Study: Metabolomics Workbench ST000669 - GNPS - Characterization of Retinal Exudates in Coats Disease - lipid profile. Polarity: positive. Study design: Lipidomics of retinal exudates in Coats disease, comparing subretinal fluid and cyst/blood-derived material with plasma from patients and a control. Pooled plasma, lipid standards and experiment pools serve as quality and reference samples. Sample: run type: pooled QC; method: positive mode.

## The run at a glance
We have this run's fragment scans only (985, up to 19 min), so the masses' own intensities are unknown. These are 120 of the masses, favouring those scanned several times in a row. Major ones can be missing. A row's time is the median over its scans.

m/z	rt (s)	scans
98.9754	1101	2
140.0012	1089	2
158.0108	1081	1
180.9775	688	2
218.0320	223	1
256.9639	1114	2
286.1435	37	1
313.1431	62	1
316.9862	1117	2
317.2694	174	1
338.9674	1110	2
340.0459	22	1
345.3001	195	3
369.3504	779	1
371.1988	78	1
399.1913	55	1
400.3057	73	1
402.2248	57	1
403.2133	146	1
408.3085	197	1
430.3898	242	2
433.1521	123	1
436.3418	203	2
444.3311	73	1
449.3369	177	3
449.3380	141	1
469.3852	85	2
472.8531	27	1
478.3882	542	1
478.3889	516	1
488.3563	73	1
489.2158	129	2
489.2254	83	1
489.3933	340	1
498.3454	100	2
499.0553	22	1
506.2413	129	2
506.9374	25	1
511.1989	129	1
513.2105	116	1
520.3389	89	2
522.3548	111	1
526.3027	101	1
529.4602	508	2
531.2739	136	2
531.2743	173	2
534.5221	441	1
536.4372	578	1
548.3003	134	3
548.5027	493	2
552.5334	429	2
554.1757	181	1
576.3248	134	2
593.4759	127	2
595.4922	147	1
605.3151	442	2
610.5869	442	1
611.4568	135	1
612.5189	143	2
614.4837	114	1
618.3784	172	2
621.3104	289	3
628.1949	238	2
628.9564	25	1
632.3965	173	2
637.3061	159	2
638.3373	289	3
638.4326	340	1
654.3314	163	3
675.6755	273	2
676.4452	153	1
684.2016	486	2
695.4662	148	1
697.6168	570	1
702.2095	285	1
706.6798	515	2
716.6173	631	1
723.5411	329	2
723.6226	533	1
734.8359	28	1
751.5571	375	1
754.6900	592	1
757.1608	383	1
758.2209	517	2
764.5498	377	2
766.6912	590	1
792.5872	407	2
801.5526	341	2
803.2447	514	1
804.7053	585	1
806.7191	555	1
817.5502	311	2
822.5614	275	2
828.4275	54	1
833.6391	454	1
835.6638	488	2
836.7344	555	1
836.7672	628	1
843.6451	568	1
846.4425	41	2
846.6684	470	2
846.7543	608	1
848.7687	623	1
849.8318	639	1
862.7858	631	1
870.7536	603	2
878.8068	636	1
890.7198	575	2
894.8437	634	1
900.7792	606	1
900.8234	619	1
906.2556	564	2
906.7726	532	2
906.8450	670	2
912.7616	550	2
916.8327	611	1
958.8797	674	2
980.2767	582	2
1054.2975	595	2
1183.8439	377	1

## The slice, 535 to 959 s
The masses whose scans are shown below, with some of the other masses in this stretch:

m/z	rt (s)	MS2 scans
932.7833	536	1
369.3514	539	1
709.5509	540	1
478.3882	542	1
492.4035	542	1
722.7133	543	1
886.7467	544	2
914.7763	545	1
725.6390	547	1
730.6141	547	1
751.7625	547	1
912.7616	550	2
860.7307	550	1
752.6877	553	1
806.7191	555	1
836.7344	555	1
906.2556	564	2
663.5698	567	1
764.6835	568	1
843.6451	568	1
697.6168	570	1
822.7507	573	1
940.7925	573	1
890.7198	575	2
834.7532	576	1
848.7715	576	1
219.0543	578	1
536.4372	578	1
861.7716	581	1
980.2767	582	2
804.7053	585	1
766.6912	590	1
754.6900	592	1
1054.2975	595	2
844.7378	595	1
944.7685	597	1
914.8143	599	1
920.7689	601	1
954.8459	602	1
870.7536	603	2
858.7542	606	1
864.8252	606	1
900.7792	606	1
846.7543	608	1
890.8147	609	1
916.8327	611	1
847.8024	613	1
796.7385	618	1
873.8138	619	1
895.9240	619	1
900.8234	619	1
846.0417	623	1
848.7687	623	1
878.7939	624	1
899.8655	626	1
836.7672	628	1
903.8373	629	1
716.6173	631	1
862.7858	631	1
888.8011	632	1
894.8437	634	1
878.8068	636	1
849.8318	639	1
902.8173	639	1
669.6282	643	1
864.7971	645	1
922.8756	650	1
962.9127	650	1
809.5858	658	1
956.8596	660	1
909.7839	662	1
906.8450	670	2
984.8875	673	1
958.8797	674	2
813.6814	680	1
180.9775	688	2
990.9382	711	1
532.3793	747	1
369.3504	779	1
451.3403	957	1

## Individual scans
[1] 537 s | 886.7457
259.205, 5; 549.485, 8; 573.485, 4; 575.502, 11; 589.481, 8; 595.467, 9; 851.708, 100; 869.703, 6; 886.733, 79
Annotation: Best ion formula, uncertain: C55H100NO7+.
Assigned peaks:
259.205 = C18H27O+
549.485 = C35H65O4+
573.485 = C37H65O4+
575.502 = C37H67O4+
589.481 = C37H65O5+
851.708 = C55H95O6+

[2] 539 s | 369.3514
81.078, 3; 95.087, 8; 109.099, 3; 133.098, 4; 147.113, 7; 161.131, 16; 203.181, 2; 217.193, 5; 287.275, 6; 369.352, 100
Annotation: Composition C27H45+; not identified further. Possibly formed in the source.

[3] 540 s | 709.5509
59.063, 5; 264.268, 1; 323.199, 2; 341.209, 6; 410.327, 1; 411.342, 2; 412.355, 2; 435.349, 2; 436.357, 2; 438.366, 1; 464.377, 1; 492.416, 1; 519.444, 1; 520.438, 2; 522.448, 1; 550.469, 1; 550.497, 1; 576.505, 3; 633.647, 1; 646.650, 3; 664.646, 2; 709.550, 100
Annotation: Best ion formula, uncertain: C47H74NaO3+. Another ion of the same compound would help confirm this.

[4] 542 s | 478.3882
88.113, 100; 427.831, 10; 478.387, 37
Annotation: Low-mass fragments fit 88.113 C5H14N+. Ranked ion formulas (unconfirmed): C29H52NO4+ 0.49. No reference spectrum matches.

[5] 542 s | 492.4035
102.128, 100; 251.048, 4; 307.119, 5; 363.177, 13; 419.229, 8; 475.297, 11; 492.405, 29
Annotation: Low-mass fragments fit 102.128 C6H16N+. Ranked ion formulas (unconfirmed): C30H54NO4+ 0.30. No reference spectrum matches.

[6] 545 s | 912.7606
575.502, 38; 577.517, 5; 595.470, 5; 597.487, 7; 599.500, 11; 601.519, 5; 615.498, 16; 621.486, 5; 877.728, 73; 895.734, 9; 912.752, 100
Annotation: Precursor loses NH3 to 895.734, H2O + NH3 to 877.728. No confident formula. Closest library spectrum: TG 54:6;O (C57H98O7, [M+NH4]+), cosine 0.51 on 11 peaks; too weak to name it. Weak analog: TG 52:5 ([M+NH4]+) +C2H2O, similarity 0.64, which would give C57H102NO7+.

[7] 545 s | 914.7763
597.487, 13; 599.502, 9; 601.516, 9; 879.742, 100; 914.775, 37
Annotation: Best ion formula, uncertain: C57H104NO7+.
Assigned peaks:
597.487 = C39H65O4+
599.502 = C39H67O4+
601.516 = C39H69O4+
879.742 = C57H99O6+
914.775 = C57H104NO7+ precursor

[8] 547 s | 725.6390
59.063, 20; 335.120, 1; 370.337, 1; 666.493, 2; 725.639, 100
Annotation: Composition C43H85N2O6+; not identified further. Another ion of the same compound would help confirm this.

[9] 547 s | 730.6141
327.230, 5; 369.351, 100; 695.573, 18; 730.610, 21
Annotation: Likely the lipid CE 22:6;O (C49H76O3, [M+NH4]+).
Assigned peaks:
327.230 = C22H31O2+
369.351 = C27H45+
695.573 = C49H75O2+
730.610 = C49H80NO3+ precursor

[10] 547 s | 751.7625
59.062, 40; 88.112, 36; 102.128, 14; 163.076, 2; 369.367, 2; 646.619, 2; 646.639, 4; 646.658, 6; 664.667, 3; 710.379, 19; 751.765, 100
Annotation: Low-mass fragments fit 102.128 C6H16N+, 88.112 C5H14N+. No confident formula. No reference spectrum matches.

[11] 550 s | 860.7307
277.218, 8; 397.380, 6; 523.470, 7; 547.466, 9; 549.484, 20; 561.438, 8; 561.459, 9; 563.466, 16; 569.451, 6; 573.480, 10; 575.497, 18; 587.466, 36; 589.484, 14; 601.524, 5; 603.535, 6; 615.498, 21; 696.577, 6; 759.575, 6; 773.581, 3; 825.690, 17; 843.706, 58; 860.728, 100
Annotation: Best ion formula, uncertain: C53H98NO7+.
Assigned peaks:
277.218 = C18H29O2+
397.380 = C29H49+
523.470 = C33H63O4+
549.484 = C35H65O4+
561.438 = C34H59NO5+•
563.466 = C35H63O5+
573.480 = C36H63NO4+•
587.466 = C37H63O5+
589.484 = C37H65O5+
603.535 = C39H71O4+
615.498 = C39H67O5+
696.577 = C41H78NO7+
843.706 = C53H95O7+
860.728 = C53H98NO7+ precursor

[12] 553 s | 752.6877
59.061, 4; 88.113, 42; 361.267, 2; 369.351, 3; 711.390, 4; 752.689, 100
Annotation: Low-mass fragments fit 88.113 C5H14N+, 59.061 C2H7N2+. No confident formula. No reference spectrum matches.

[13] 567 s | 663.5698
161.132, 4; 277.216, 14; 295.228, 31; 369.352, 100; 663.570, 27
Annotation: Likely formula C45H74O3 ([M+H]+, ion C45H75O3+). Class: Steroids and steroid derivatives.
Candidates for C45H74O3 [M+H]+, with the chance of each:
CCCCCc1oc(CCCCCCC(=O)OC2CCC3(C)C(=CCC4C3CCC3(C)C(C(C)CCCC(C)C)CCC43)C2)c(C)c1C 14%
something else 86%
Assigned peaks:
161.132 = C12H17+
277.216 = C18H29O2+
295.228 = C18H31O3+
369.352 = C27H45+
663.570 = C45H75O3+ precursor

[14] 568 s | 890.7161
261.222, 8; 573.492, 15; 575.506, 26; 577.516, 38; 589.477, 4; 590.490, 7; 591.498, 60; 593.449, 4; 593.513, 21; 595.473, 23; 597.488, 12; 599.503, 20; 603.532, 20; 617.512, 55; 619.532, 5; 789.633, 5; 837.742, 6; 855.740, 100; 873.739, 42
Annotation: Composition C57H96NO6+; not identified further. Class: Glycerolipids.
Assigned peaks:
261.222 = C18H29O+
577.516 = C37H69O4+
591.498 = C37H67O5+
593.513 = C37H69O5+
595.473 = C39H63O4+
597.488 = C39H65O4+
599.503 = C39H67O4+
603.532 = C39H71O4+
617.512 = C39H69O5+
619.532 = C39H71O5+

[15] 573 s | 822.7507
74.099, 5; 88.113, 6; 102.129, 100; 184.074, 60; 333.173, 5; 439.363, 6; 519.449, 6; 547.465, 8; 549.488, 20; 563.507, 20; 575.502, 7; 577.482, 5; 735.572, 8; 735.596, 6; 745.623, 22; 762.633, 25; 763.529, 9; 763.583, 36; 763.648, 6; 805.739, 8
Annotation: Low-mass fragments fit 102.129 C6H16N+, 88.113 C5H14N+. No confident formula. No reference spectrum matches.

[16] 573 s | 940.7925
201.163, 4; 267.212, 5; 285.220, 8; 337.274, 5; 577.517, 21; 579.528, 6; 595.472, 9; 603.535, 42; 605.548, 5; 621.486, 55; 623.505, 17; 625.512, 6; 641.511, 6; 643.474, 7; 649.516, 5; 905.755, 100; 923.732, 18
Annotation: Best ion formula, uncertain: C57H107NNaO7+. Another ion of the same compound would help confirm this.
Assigned peaks:
267.212 = C20H27+
337.274 = C21H37O3+
579.528 = C35H72NaO4+
595.472 = C37H64NaO4+
623.505 = C39H68NaO4+
641.511 = C39H70NaO5+

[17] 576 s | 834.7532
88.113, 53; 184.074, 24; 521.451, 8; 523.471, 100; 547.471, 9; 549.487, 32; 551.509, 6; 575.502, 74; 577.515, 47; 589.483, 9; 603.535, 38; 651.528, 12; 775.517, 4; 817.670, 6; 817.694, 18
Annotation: Best ion formula, uncertain: C52H100NO6+.
Assigned peaks:
523.471 = C33H63O4+
547.471 = C35H63O4+
549.487 = C35H65O4+
575.502 = C37H67O4+
577.515 = C37H69O4+
603.535 = C39H71O4+

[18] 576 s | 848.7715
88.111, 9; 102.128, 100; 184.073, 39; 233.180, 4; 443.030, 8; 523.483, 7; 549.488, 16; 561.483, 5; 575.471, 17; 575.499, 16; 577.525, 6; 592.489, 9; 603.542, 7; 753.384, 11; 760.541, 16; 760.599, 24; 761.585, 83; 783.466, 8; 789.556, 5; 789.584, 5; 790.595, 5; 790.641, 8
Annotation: Low-mass fragments fit 102.128 C6H16N+, 88.111 C5H14N+. No confident formula. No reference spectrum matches.

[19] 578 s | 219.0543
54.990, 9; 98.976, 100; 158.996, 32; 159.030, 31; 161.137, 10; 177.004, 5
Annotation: Reads as metal adduct ion.

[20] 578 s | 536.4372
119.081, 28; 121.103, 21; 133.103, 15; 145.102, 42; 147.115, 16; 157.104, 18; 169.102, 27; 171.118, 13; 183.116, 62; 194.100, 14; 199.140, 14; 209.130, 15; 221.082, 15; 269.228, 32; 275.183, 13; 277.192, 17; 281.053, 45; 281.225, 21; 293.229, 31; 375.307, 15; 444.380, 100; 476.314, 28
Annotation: Low-mass fragments fit 171.118 C13H15+, 145.102 C11H13+. No confident formula. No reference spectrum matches.

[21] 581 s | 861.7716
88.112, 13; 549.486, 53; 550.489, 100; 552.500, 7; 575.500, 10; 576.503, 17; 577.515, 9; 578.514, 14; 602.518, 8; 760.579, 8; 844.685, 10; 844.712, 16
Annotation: Best ion formula, uncertain: C54H102NO6+. The selected precursor is its M+1 isotope peak.

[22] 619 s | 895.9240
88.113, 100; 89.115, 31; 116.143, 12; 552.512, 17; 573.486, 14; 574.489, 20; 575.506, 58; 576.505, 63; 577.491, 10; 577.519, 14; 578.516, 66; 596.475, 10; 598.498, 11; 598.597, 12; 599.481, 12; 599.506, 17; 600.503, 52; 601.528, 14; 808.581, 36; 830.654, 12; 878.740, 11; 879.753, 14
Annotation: Low-mass fragments fit 116.143 C7H18N+, 88.113 C5H14N+. No confident formula. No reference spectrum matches.

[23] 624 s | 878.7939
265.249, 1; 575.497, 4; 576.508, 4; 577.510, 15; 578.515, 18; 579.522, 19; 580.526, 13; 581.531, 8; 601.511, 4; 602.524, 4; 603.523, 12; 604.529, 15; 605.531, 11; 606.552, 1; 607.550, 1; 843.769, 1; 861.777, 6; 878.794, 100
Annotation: No confident formula. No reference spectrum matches. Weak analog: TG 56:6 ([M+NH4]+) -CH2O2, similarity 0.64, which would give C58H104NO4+.

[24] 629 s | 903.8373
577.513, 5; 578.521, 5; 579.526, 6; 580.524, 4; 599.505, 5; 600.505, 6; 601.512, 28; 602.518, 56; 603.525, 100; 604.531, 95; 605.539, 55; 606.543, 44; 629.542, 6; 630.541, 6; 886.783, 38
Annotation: Best ion formula, uncertain: C58H111O6+. Another ion of the same compound would help confirm this.

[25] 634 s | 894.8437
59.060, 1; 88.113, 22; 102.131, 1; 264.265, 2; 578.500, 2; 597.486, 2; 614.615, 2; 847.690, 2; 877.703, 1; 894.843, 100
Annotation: Best ion formula, uncertain: C56H112NO6+. A better scan would help confirm this.

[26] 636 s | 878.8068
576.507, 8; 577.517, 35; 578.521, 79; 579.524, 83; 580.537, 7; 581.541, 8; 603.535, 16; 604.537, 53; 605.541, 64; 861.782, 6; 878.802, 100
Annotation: Best ion formula, uncertain: C55H106NO6+. The selected precursor is its M+2 isotope peak.

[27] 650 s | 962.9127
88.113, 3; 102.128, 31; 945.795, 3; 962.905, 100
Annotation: Best ion formula, uncertain: C61H120NO6+. Class: Glycerolipids. A better scan would help confirm this.

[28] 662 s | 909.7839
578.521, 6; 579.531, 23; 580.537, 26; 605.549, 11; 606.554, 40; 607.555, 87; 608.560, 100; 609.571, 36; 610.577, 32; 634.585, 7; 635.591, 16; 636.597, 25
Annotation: Composition C57H106NaO6+; not identified further. Another ion of the same compound would help confirm this.

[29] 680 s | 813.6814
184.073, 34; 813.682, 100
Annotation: Likely the lipid SM 42:2;O2 (C47H93N2O6P, [M+H]+).
Assigned peaks:
184.073 = C5H15NO4P+
813.682 = C47H94N2O6P+ precursor

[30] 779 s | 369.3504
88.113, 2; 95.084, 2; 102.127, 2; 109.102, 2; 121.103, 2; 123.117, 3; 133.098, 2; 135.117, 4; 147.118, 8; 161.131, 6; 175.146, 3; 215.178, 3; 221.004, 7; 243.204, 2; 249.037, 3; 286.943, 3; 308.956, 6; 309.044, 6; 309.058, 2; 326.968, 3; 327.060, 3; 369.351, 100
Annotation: Best ion formula, uncertain: C27H45+.

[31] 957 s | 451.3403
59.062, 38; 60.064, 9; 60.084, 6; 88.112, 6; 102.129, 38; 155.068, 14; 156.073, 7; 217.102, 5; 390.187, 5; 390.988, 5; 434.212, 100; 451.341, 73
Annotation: Low-mass fragments fit 102.129 C6H16N+, 88.112 C5H14N+. No confident formula. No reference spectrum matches.

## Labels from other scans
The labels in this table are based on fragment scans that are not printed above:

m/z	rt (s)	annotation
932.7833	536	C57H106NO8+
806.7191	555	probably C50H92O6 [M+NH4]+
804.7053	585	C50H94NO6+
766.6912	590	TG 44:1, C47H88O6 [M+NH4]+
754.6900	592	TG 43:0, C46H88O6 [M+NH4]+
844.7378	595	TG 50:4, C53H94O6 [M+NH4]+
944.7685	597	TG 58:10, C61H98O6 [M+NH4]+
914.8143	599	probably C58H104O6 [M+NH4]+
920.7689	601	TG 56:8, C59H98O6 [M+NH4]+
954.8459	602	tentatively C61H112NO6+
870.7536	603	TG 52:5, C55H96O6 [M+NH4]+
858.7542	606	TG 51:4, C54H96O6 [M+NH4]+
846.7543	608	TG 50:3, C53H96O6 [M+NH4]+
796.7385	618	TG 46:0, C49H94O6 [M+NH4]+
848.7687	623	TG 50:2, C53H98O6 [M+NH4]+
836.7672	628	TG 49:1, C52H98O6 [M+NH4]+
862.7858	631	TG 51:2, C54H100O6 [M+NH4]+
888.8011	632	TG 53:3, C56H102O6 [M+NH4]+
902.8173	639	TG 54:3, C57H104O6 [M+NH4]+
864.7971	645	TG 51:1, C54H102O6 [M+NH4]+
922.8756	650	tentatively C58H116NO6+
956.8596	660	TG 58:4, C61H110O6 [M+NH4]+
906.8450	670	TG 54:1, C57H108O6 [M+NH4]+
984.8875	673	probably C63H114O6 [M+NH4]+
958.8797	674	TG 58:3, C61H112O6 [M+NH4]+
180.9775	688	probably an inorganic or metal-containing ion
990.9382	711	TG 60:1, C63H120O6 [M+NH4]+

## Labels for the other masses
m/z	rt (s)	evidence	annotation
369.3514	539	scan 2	probably C27H45+
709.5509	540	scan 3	tentatively C47H74NaO3+
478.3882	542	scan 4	unknown
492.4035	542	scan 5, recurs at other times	unknown (perhaps background, or a peak's tail)
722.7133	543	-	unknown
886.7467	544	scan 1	tentatively C55H100NO7+
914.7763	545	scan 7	tentatively C57H104NO7+
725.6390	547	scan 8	probably C43H85N2O6+
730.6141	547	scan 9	likely CE 22:6;O, C49H76O3 [M+NH4]+
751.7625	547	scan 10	unknown
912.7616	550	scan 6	unknown
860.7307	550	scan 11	tentatively C53H98NO7+
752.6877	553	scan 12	unknown
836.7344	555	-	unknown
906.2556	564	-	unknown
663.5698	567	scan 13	probably C45H74O3 [M+H]+
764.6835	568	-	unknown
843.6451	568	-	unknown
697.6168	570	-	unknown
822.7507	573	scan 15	unknown
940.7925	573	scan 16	tentatively C57H107NNaO7+
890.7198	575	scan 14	C57H96NO6+
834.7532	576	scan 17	tentatively C52H100NO6+
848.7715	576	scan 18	unknown
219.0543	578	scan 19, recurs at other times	probably a metal adduct ion (perhaps background, or a peak's tail)
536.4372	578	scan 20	unknown
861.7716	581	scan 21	perhaps an isotope peak of C54H102NO6+
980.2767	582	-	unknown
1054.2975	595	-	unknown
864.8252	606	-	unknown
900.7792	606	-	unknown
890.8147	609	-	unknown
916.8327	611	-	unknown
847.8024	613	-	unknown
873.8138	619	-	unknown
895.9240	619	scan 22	unknown
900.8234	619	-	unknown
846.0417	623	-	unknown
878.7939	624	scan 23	unknown
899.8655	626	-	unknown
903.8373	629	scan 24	tentatively C58H111O6+
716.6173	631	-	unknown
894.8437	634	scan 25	tentatively C56H112NO6+
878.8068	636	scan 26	perhaps an isotope peak of C55H106NO6+
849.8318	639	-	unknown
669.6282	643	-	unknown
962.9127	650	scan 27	tentatively C61H120NO6+
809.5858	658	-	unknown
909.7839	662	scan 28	probably C57H106NaO6+
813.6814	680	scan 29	likely SM 42:2;O2, C47H93N2O6P [M+H]+
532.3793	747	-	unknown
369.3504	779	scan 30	tentatively C27H45+
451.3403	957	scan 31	unknown